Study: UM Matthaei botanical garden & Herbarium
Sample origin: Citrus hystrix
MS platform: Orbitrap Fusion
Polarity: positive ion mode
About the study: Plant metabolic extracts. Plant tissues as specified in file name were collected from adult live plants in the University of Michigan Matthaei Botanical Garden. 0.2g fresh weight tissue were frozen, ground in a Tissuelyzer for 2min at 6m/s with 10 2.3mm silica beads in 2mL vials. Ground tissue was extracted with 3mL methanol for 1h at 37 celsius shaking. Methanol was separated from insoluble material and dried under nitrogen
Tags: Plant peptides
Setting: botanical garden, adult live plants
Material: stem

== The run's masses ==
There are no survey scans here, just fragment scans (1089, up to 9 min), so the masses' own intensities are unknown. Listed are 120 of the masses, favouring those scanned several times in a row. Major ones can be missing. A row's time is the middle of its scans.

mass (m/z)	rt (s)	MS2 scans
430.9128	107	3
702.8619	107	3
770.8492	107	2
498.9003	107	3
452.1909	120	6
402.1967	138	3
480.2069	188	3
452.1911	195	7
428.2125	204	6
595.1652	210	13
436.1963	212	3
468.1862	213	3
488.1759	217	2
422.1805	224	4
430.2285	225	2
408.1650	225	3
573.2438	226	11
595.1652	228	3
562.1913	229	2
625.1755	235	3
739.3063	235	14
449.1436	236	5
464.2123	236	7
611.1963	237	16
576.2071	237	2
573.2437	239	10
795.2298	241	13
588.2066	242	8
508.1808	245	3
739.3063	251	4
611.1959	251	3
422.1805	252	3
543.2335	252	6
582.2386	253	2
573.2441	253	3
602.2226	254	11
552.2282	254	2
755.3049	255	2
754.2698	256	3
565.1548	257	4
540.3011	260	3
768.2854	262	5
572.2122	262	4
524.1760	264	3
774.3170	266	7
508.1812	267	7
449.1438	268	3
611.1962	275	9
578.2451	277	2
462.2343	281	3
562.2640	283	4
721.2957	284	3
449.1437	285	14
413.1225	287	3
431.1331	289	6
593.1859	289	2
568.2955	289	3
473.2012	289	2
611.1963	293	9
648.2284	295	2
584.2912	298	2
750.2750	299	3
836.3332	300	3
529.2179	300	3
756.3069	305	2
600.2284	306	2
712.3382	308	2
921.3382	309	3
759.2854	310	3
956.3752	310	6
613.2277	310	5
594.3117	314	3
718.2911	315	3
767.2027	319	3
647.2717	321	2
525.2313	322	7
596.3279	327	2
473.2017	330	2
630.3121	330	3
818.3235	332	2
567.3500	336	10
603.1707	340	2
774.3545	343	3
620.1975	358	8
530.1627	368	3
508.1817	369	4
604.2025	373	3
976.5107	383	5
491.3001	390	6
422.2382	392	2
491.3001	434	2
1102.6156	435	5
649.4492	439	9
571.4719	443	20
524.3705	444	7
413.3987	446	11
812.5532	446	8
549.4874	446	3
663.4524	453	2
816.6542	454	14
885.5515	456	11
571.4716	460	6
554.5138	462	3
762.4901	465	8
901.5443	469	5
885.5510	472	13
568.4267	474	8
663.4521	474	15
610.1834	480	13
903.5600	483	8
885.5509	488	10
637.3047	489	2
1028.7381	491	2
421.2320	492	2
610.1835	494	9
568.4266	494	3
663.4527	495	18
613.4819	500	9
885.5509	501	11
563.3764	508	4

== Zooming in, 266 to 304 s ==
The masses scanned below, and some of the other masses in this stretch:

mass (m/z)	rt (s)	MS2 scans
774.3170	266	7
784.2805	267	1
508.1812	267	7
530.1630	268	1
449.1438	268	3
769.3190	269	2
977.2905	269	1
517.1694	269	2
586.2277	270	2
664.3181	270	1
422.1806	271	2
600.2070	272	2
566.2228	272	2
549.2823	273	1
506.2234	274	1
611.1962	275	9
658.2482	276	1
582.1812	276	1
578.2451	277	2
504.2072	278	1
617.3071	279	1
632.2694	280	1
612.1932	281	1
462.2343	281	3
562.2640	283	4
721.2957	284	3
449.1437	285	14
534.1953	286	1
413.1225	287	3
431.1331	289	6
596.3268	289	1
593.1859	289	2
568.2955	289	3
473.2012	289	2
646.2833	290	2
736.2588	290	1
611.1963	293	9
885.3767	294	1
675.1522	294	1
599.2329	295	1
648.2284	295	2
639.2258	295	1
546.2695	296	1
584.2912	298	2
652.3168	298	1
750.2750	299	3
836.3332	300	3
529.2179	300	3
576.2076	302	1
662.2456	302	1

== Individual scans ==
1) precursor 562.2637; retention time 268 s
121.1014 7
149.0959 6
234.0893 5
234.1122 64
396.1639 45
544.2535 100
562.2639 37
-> Ion formula C29H40NO10+; adduct and structure open. Class: Saccharolipids.
Fragment ions:
- 562.2639 = precursor
- 544.2535 = C29H38NO9+ (loss of H2O)
- 396.1639 = C19H26NO8+
- 234.1122 = C13H16NO3+
- 149.0959 = C10H13O+
- 121.1014 = C9H13+

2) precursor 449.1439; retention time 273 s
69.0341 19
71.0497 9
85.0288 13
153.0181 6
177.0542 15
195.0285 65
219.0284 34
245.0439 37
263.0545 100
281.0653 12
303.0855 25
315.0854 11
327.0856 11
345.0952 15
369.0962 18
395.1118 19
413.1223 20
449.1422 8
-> Ion formula C22H25O10+; adduct and structure open.
Fragment ions:
- 449.1422 = precursor
- 413.1223 = C22H21O8+ (loss of 2 H2O)
- 395.1118 = C22H19O7+ (loss of 3 H2O)
- 369.0962 = C20H17O7+
- 327.0856 = C18H15O6+
- 315.0854 = C17H15O6+
- 303.0855 = C16H15O6+
- 281.0653 = C13H13O7+
- 263.0545 = C13H11O6+
- 245.0439 = C13H9O5+
- 219.0284 = C11H7O5+
- 195.0285 = C9H7O5+
- 177.0542 = C10H9O3+
- 153.0181 = C7H5O4+
- 85.0288 = C4H5O2+
- 71.0497 = C4H7O+
- 69.0341 = C4H5O+

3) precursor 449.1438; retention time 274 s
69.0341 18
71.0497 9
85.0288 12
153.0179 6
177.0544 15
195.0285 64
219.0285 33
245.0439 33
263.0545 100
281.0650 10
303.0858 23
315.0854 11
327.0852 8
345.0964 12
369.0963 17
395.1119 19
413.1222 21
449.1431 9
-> Ion formula C22H25O10+; adduct and structure open.
Fragment ions:
- 449.1431 = precursor
- 413.1222 = C22H21O8+ (loss of 2 H2O)
- 395.1119 = C22H19O7+ (loss of 3 H2O)
- 369.0963 = C20H17O7+
- 345.0964 = C18H17O7+
- 327.0852 = C18H15O6+
- 315.0854 = C17H15O6+
- 303.0858 = C16H15O6+
- 281.0650 = C13H13O7+
- 263.0545 = C13H11O6+
- 245.0439 = C13H9O5+
- 219.0285 = C11H7O5+
- 195.0285 = C9H7O5+
- 177.0544 = C10H9O3+
- 153.0179 = C7H5O4+
- 85.0288 = C4H5O2+
- 71.0497 = C4H7O+
- 69.0341 = C4H5O+

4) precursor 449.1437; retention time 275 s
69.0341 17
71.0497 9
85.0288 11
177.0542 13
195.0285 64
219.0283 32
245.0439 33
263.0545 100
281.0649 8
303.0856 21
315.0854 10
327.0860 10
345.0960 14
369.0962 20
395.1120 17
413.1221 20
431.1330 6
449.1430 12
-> Ion formula C22H25O10+; adduct and structure open. Class: Flavonoids.
Fragment ions:
- 449.1430 = precursor
- 431.1330 = C22H23O9+ (loss of H2O)
- 413.1221 = C22H21O8+ (loss of 2 H2O)
- 395.1120 = C22H19O7+ (loss of 3 H2O)
- 369.0962 = C20H17O7+
- 345.0960 = C18H17O7+
- 327.0860 = C18H15O6+
- 315.0854 = C17H15O6+
- 303.0856 = C16H15O6+
- 281.0649 = C13H13O7+
- 263.0545 = C13H11O6+
- 245.0439 = C13H9O5+
- 219.0283 = C11H7O5+
- 195.0285 = C9H7O5+
- 177.0542 = C10H9O3+
- 85.0288 = C4H5O2+
- 71.0497 = C4H7O+
- 69.0341 = C4H5O+

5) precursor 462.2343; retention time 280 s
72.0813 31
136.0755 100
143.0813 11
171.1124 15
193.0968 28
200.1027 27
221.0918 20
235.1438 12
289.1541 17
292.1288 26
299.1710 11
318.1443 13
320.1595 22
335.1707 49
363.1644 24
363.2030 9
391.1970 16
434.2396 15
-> C22H32N5O6+; most likely C22H31N5O6 as [M+H]+. No structure assigned. Class: Carboxylic acids and derivatives.
Fragment ions:
- 434.2396 = C21H32N5O5+ (loss of CO)
- 391.1970 = C19H27N4O5+ (loss of C3H5NO)
- 363.2030 = C18H27N4O4+ (loss of C4H5NO2)
- 335.1707 = C16H23N4O4+
- 320.1595 = C16H22N3O4+
- 318.1443 = C16H20N3O4+
- 299.1710 = C13H23N4O4+
- 292.1288 = C14H18N3O4+
- 289.1541 = C16H21N2O3+
- 235.1438 = C13H19N2O2+
- 221.0918 = C11H13N2O3+
- 200.1027 = C8H14N3O3+
- 193.0968 = C10H13N2O2+
- 171.1124 = C8H15N2O2+
- 143.0813 = C6H11N2O2+
- 136.0755 = C8H10NO+
- 72.0813 = C4H10N+

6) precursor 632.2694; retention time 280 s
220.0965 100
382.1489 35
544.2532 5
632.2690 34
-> C32H42NO12+; most likely C32H41NO12 as [M+H]+. No structure assigned. A better scan would help confirm this.
Fragment ions:
- 632.2690 = precursor
- 544.2532 = C29H38NO9+ (loss of C3H4O3)
- 382.1489 = C18H24NO8+
- 220.0965 = C12H14NO3+

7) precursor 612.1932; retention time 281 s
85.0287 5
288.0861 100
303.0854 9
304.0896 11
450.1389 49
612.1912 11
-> Tentative composition C27H34NO15+.
Fragment ions:
- 612.1912 = precursor
- 450.1389 = C21H24NO10+
- 303.0854 = C16H15O6+
- 288.0861 = C15H14NO5+
- 85.0287 = C4H5O2+

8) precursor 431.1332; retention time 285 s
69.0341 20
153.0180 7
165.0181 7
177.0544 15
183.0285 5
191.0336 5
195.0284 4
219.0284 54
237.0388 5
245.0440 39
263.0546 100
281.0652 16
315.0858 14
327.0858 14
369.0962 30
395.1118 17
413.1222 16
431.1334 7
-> Ion formula C22H23O9+; adduct and structure open. Class: Flavonoids.
Fragment ions:
- 431.1334 = precursor
- 413.1222 = C22H21O8+ (loss of H2O)
- 395.1118 = C22H19O7+ (loss of 2 H2O)
- 369.0962 = C20H17O7+ (loss of C2H6O2)
- 327.0858 = C18H15O6+
- 315.0858 = C17H15O6+
- 281.0652 = C13H13O7+
- 263.0546 = C13H11O6+
- 245.0440 = C13H9O5+
- 237.0388 = C11H9O6+
- 219.0284 = C11H7O5+
- 195.0284 = C9H7O5+
- 191.0336 = C10H7O4+
- 183.0285 = C8H7O5+
- 177.0544 = C10H9O3+
- 165.0181 = C8H5O4+
- 153.0180 = C7H5O4+
- 69.0341 = C4H5O+

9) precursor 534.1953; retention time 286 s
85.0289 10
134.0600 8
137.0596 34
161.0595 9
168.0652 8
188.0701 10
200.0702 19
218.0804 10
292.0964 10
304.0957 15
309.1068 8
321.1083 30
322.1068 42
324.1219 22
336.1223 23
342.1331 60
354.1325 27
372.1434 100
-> Tentative composition C26H32NO11+. A better scan would help confirm this.
Fragment ions:
- 372.1434 = C20H22NO6+
- 354.1325 = C20H20NO5+
- 342.1331 = C19H20NO5+
- 336.1223 = C20H18NO4+
- 324.1219 = C19H18NO4+
- 322.1068 = C19H16NO4+
- 292.0964 = C18H14NO3+
- 218.0804 = C12H12NO3+
- 200.0702 = C12H10NO2+
- 188.0701 = C11H10NO2+
- 168.0652 = C8H10NO3+
- 161.0595 = C10H9O2+
- 137.0596 = C8H9O2+
- 134.0600 = C8H8NO+
- 85.0289 = C4H5O2+

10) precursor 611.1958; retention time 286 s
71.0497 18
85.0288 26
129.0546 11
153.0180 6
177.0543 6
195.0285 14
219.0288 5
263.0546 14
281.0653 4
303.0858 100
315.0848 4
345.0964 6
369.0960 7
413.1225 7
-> [M+H]+ of C28H34O15: Neohesperidin, COc1ccc(C2CC(=O)c3c(O)cc(OC4OC(CO)C(O)C(O)C4OC4OC(C)C(O)C(O)C4O)cc3O2)cc1O, or an isomer much like it. Class: Flavonoids.
Fragment ions:
- 413.1225 = C22H21O8+
- 369.0960 = C20H17O7+
- 345.0964 = C18H17O7+
- 315.0848 = C17H15O6+
- 303.0858 = C16H15O6+
- 281.0653 = C13H13O7+
- 263.0546 = C13H11O6+
- 219.0288 = C11H7O5+
- 195.0285 = C9H7O5+
- 177.0543 = C10H9O3+
- 153.0180 = C7H5O4+
- 129.0546 = C6H9O3+
- 85.0288 = C4H5O2+
- 71.0497 = C4H7O+

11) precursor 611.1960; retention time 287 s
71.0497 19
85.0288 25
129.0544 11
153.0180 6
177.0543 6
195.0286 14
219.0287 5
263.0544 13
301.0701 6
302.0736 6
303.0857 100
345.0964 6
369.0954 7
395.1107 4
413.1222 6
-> [M+H]+ of C28H34O15; a weak lead is Hesperidin, COc1ccc(C2CC(=O)c3c(O)cc(OC4OC(COC5OC(C)C(O)C(O)C5O)C(O)C(O)C4O)cc3O2)cc1O or something close to it. Class: Flavonoids.
Fragment ions:
- 413.1222 = C22H21O8+
- 369.0954 = C20H17O7+
- 345.0964 = C18H17O7+
- 303.0857 = C16H15O6+
- 301.0701 = C16H13O6+
- 263.0544 = C13H11O6+
- 219.0287 = C11H7O5+
- 195.0286 = C9H7O5+
- 177.0543 = C10H9O3+
- 153.0180 = C7H5O4+
- 129.0544 = C6H9O3+
- 85.0288 = C4H5O2+
- 71.0497 = C4H7O+

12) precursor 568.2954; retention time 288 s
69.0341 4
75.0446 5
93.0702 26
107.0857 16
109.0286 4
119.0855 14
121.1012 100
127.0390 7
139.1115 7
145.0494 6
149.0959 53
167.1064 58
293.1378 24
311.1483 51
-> C25H46NO13+; most likely C25H42O13 as [M+NH4]+. No structure assigned.
Fragment ions:
- 311.1483 = C16H23O6+
- 293.1378 = C16H21O5+
- 167.1064 = C10H15O2+
- 149.0959 = C10H13O+
- 145.0494 = C6H9O4+
- 139.1115 = C9H15O+
- 127.0390 = C6H7O3+
- 121.1012 = C9H13+
- 119.0855 = C9H11+
- 109.0286 = C6H5O2+
- 107.0857 = C8H11+
- 93.0702 = C7H9+
- 75.0446 = C3H7O2+
- 69.0341 = C4H5O+

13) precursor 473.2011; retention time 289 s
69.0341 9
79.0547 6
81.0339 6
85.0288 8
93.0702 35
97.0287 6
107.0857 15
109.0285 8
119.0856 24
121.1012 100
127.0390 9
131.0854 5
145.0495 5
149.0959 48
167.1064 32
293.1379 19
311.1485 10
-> Ion formula C22H33O11+; adduct and structure open.
Fragment ions:
- 311.1485 = C16H23O6+
- 293.1379 = C16H21O5+
- 167.1064 = C10H15O2+
- 149.0959 = C10H13O+
- 145.0495 = C6H9O4+
- 131.0854 = C10H11+
- 127.0390 = C6H7O3+
- 121.1012 = C9H13+
- 119.0856 = C9H11+
- 109.0285 = C6H5O2+
- 107.0857 = C8H11+
- 97.0287 = C5H5O2+
- 93.0702 = C7H9+
- 85.0288 = C4H5O2+
- 81.0339 = C5H5O+
- 79.0547 = C6H7+
- 69.0341 = C4H5O+

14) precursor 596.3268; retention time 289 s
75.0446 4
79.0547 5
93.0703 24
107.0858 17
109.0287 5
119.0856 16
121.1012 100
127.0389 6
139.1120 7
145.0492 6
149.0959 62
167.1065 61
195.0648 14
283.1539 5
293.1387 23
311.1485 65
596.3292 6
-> Tentative composition C27H50NO13+. This ion alone may not settle the call.
Fragment ions:
- 596.3292 = precursor
- 311.1485 = C16H23O6+
- 293.1387 = C16H21O5+
- 283.1539 = C15H23O5+
- 195.0648 = C10H11O4+
- 167.1065 = C10H15O2+
- 149.0959 = C10H13O+
- 145.0492 = C6H9O4+
- 139.1120 = C9H15O+
- 127.0389 = C6H7O3+
- 121.1012 = C9H13+
- 119.0856 = C9H11+
- 109.0287 = C6H5O2+
- 107.0858 = C8H11+
- 93.0703 = C7H9+
- 79.0547 = C6H7+
- 75.0446 = C3H7O2+

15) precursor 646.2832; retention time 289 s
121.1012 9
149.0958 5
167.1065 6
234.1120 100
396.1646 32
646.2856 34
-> Tentative composition C31H45NNaO12+. This ion alone may not settle the call.
Fragment ions:
- 646.2856 = precursor
- 396.1646 = C19H26NO8+
- 234.1120 = C13H16NO3+
- 167.1065 = C10H15O2+
- 149.0958 = C10H13O+
- 121.1012 = C9H13+

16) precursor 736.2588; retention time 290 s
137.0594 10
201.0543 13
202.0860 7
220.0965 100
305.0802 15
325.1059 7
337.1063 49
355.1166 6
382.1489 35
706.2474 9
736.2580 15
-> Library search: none. Formula candidates: C38H42NO14+, score 0.88. The first would be C38H41NO14 as [M+H]+. Assuming C38H42NO14+: fragment formulas: 706.2474 C37H40NO13+, 382.1489 C18H24NO8+, 355.1166 C20H19O6+, 337.1063 C20H17O5+, 325.1059 C19H17O5+, 305.0802 C19H13O4+, 220.0965 C12H14NO3+, 202.0860 C12H12NO2+, 201.0543 C12H9O3+, 137.0594 C8H9O2+.

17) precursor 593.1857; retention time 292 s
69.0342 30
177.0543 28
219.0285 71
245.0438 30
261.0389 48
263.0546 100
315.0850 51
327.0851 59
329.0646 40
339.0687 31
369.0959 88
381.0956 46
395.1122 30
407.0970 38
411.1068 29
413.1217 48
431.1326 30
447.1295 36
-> Ion formula C28H33O14+; adduct and structure open.
Fragment ions:
- 447.1295 = C22H23O10+
- 431.1326 = C22H23O9+
- 413.1217 = C22H21O8+
- 411.1068 = C22H19O8+
- 407.0970 = C19H19O10+
- 395.1122 = C22H19O7+
- 381.0956 = C21H17O7+
- 369.0959 = C20H17O7+
- 329.0646 = C17H13O7+
- 327.0851 = C18H15O6+
- 315.0850 = C17H15O6+
- 263.0546 = C13H11O6+
- 261.0389 = C13H9O6+
- 245.0438 = C13H9O5+
- 219.0285 = C11H7O5+
- 177.0543 = C10H9O3+
- 69.0342 = C4H5O+

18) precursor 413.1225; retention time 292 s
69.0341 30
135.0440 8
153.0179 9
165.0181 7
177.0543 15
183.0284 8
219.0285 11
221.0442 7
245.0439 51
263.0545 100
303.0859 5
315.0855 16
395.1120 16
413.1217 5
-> Ion formula C22H21O8+; adduct and structure open.
Fragment ions:
- 413.1217 = precursor
- 395.1120 = C22H19O7+ (loss of H2O)
- 315.0855 = C17H15O6+ (loss of C5H6O2)
- 303.0859 = C16H15O6+
- 263.0545 = C13H11O6+
- 245.0439 = C13H9O5+
- 221.0442 = C11H9O5+
- 219.0285 = C11H7O5+
- 183.0284 = C8H7O5+
- 177.0543 = C10H9O3+
- 165.0181 = C8H5O4+
- 153.0179 = C7H5O4+
- 135.0440 = C8H7O2+
- 69.0341 = C4H5O+

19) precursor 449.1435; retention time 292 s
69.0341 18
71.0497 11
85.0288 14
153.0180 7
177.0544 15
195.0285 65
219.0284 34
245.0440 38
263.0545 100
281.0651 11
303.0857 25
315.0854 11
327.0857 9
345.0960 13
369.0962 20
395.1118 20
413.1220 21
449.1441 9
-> Ion formula C22H25O10+; adduct and structure open. Class: Flavonoids.
Fragment ions:
- 449.1441 = precursor
- 413.1220 = C22H21O8+ (loss of 2 H2O)
- 395.1118 = C22H19O7+ (loss of 3 H2O)
- 369.0962 = C20H17O7+
- 345.0960 = C18H17O7+
- 327.0857 = C18H15O6+
- 315.0854 = C17H15O6+
- 303.0857 = C16H15O6+
- 281.0651 = C13H13O7+
- 263.0545 = C13H11O6+
- 245.0440 = C13H9O5+
- 219.0284 = C11H7O5+
- 195.0285 = C9H7O5+
- 177.0544 = C10H9O3+
- 153.0180 = C7H5O4+
- 85.0288 = C4H5O2+
- 71.0497 = C4H7O+
- 69.0341 = C4H5O+

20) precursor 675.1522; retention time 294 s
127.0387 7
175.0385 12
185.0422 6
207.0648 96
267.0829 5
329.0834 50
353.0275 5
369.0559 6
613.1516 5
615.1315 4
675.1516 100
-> C29H32NaO17+; most likely C29H32O17 as [M+Na]+. No structure assigned.
Fragment ions:
- 675.1516 = precursor
- 615.1315 = C27H28NaO15+ (loss of C2H4O2)
- 613.1516 = C28H30NaO14+ (loss of CH2O3)
- 353.0275 = C16H10NaO8+
- 329.0834 = C12H18NaO9+
- 267.0829 = C11H16NaO6+
- 207.0648 = C11H11O4+
- 185.0422 = C6H10NaO5+
- 175.0385 = C10H7O3+
- 127.0387 = C6H7O3+
Candidates for C29H32O17 [M+Na]+, with the chance of each:
- 18% COc1cc(-c2oc3c(OC)c(O)cc(O)c3c(=O)c2OC2OC(COC(=O)CC(C)(O)CC(=O)O)C(O)C(O)C2O)ccc1O
- 17% COc1cc(-c2oc3cc(O)cc(O)c3c(=O)c2OC2OC(COC(=O)CC(C)(O)CC(=O)O)C(O)C(O)C2O)cc(OC)c1O (in silico)
- 65% not listed

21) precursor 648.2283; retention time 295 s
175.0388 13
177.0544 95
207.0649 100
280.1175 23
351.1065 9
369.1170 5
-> C31H38NO14+; most likely C31H37NO14 as [M+H]+. No structure assigned.
Fragment ions:
- 369.1170 = C17H21O9+
- 351.1065 = C17H19O8+
- 280.1175 = C14H18NO5+
- 207.0649 = C11H11O4+
- 177.0544 = C10H9O3+
- 175.0388 = C10H7O3+
Candidates for C31H37NO14 [M+H]+, with the chance of each:
- 10% COc1cc(C=CC(=O)NCCCC(=O)O)ccc1OC1OC(COC(=O)C=Cc2cc(OC)c(O)c(OC)c2)C(O)C(O)C1O (in silico)
- 90% not listed

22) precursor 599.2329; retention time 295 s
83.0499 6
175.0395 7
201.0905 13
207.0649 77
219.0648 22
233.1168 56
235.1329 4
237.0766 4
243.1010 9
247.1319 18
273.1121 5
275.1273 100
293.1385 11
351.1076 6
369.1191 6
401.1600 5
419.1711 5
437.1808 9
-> Ion formula C28H39O14+; adduct and structure open.
Fragment ions:
- 437.1808 = C22H29O9+
- 419.1711 = C22H27O8+
- 401.1600 = C22H25O7+
- 351.1076 = C17H19O8+
- 293.1385 = C16H21O5+
- 275.1273 = C16H19O4+
- 273.1121 = C16H17O4+
- 247.1319 = C15H19O3+
- 243.1010 = C15H15O3+
- 235.1329 = C14H19O3+
- 233.1168 = C14H17O3+
- 219.0648 = C12H11O4+
- 207.0649 = C11H11O4+
- 201.0905 = C13H13O2+
- 175.0395 = C10H7O3+
- 83.0499 = C5H7O+

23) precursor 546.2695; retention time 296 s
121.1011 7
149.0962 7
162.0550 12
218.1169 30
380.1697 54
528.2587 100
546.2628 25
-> Ion formula C29H40NO9+; adduct and structure open.
Fragment ions:
- 546.2628 = precursor
- 528.2587 = C29H38NO8+ (loss of H2O)
- 380.1697 = C19H26NO7+
- 218.1169 = C13H16NO2+
- 162.0550 = C9H8NO2+
- 149.0962 = C10H13O+
- 121.1011 = C9H13+

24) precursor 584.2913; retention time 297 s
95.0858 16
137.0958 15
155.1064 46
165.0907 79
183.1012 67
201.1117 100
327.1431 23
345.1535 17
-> C25H46NO14+; most likely C25H42O14 as [M+NH4]+. No structure assigned. A better scan would help confirm this.
Fragment ions:
- 345.1535 = C16H25O8+
- 201.1117 = C10H17O4+
- 183.1012 = C10H15O3+
- 165.0907 = C10H13O2+
- 155.1064 = C9H15O2+
- 137.0958 = C9H13O+
- 95.0858 = C7H11+

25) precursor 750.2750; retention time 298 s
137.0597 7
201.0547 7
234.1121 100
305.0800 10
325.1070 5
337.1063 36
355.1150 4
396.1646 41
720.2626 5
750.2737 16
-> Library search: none. Formula candidates: C39H44NO14+, score 0.56; C37H45NNaO14+, score 0.10. Assuming C39H44NO14+: assigned product ions: 720.2626 C38H42NO13+, 396.1646 C19H26NO8+, 337.1063 C20H17O5+, 325.1070 C19H17O5+, 305.0800 C19H13O4+, 234.1121 C13H16NO3+, 201.0547 C12H9O3+, 137.0597 C8H9O2+.

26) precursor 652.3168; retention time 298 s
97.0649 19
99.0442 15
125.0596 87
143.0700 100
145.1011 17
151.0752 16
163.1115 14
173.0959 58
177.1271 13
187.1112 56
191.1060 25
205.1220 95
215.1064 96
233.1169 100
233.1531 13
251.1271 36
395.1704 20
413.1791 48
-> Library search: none. Formula candidates: C29H50NO15+, score 0.86. The first would be C29H46O15 as [M+NH4]+. Assuming C29H50NO15+: peaks explained: 413.1791 C20H29O9+, 251.1271 C14H19O4+, 233.1531 C15H21O2+, 233.1169 C14H17O3+, 215.1064 C14H15O2+, 205.1220 C13H17O2+, 191.1060 C12H15O2+, 187.1112 C13H15O+, 177.1271 C12H17O+, 173.0959 C12H13O+, 163.1115 C11H15O+, 151.0752 C9H11O2+, 145.1011 C11H13+, 143.0700 C7H11O3+, 125.0596 C7H9O2+, 99.0442 C5H7O2+, 97.0649 C6H9O+.

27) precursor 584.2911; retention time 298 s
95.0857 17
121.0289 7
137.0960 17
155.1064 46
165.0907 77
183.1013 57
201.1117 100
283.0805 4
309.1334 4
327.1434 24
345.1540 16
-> C25H46NO14+; most likely C25H42O14 as [M+NH4]+. No structure assigned. A better scan would help confirm this.
Fragment ions:
- 345.1540 = C16H25O8+
- 309.1334 = C16H21O6+
- 283.0805 = C13H15O7+
- 201.1117 = C10H17O4+
- 183.1013 = C10H15O3+
- 165.0907 = C10H13O2+
- 155.1064 = C9H15O2+
- 137.0960 = C9H13O+
- 121.0289 = C7H5O2+
- 95.0857 = C7H11+

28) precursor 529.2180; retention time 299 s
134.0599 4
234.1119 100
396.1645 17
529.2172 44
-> Tentative composition C27H33N2O9+.
Fragment ions:
- 529.2172 = precursor
- 396.1645 = C19H26NO8+
- 234.1119 = C13H16NO3+
- 134.0599 = C8H8NO+

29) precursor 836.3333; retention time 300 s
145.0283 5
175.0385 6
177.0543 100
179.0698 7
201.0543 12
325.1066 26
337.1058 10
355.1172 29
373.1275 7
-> Tentative composition C40H54NO18+.
Fragment ions:
- 373.1275 = C20H21O7+
- 355.1172 = C20H19O6+
- 337.1058 = C20H17O5+
- 325.1066 = C19H17O5+
- 201.0543 = C12H9O3+
- 179.0698 = C10H11O3+
- 177.0543 = C10H9O3+
- 175.0385 = C10H7O3+
- 145.0283 = C9H5O2+

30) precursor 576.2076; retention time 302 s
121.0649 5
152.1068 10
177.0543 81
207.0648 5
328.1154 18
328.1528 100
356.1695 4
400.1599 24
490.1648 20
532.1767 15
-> C28H34NO12+; most likely C28H33NO12 as [M+H]+. No structure assigned.
Fragment ions:
- 400.1599 = C18H26NO9+
- 356.1695 = C17H26NO7+
- 328.1528 = C19H22NO4+
- 328.1154 = C15H20O8+•
- 207.0648 = C11H11O4+
- 177.0543 = C10H9O3+
- 152.1068 = C9H14NO+
- 121.0649 = C8H9O+

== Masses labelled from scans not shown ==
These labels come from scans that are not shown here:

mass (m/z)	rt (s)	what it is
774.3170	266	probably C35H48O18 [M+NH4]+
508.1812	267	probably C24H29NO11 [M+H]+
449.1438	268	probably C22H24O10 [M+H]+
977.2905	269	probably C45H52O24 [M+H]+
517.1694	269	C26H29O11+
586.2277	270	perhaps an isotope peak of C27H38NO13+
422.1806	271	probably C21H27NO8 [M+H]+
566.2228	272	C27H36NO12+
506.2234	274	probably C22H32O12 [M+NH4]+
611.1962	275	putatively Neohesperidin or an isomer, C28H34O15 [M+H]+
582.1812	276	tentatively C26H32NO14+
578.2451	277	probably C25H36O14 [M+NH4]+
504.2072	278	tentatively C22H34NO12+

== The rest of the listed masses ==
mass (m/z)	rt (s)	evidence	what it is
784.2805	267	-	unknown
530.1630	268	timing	probably [M+Na]+ of the molecule that gives 508.1812 (C24H29NO11)
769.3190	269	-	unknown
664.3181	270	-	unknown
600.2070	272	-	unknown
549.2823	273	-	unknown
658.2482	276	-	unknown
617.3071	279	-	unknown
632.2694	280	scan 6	probably C32H41NO12 [M+H]+
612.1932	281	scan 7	tentatively C27H34NO15+
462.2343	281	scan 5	probably C22H31N5O6 [M+H]+
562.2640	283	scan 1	C29H40NO10+
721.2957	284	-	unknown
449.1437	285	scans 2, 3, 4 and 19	C22H25O10+
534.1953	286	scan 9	tentatively C26H32NO11+
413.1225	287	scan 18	C22H21O8+
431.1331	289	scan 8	C22H23O9+
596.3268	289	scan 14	tentatively C27H50NO13+
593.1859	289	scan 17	C28H33O14+
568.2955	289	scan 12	probably C25H42O13 [M+NH4]+
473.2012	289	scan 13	C22H33O11+
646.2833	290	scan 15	tentatively C31H45NNaO12+
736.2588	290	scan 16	unknown
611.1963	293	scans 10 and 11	Neohesperidin or an isomer, C28H34O15 [M+H]+
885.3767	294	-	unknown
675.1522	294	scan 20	probably C29H32O17 [M+Na]+
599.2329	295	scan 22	C28H39O14+
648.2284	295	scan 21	probably C31H37NO14 [M+H]+
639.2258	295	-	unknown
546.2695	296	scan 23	C29H40NO9+
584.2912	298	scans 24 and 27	probably C25H42O14 [M+NH4]+
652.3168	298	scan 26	unknown
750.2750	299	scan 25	unknown
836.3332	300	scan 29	tentatively C40H54NO18+
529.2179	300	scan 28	tentatively C27H33N2O9+
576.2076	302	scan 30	probably C28H33NO12 [M+H]+
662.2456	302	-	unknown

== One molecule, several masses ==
- At 267 s, 2 masses probably come from one molecule, C24H29NO11: 508.1812 [M+H]+ and 530.1630 [M+Na]+.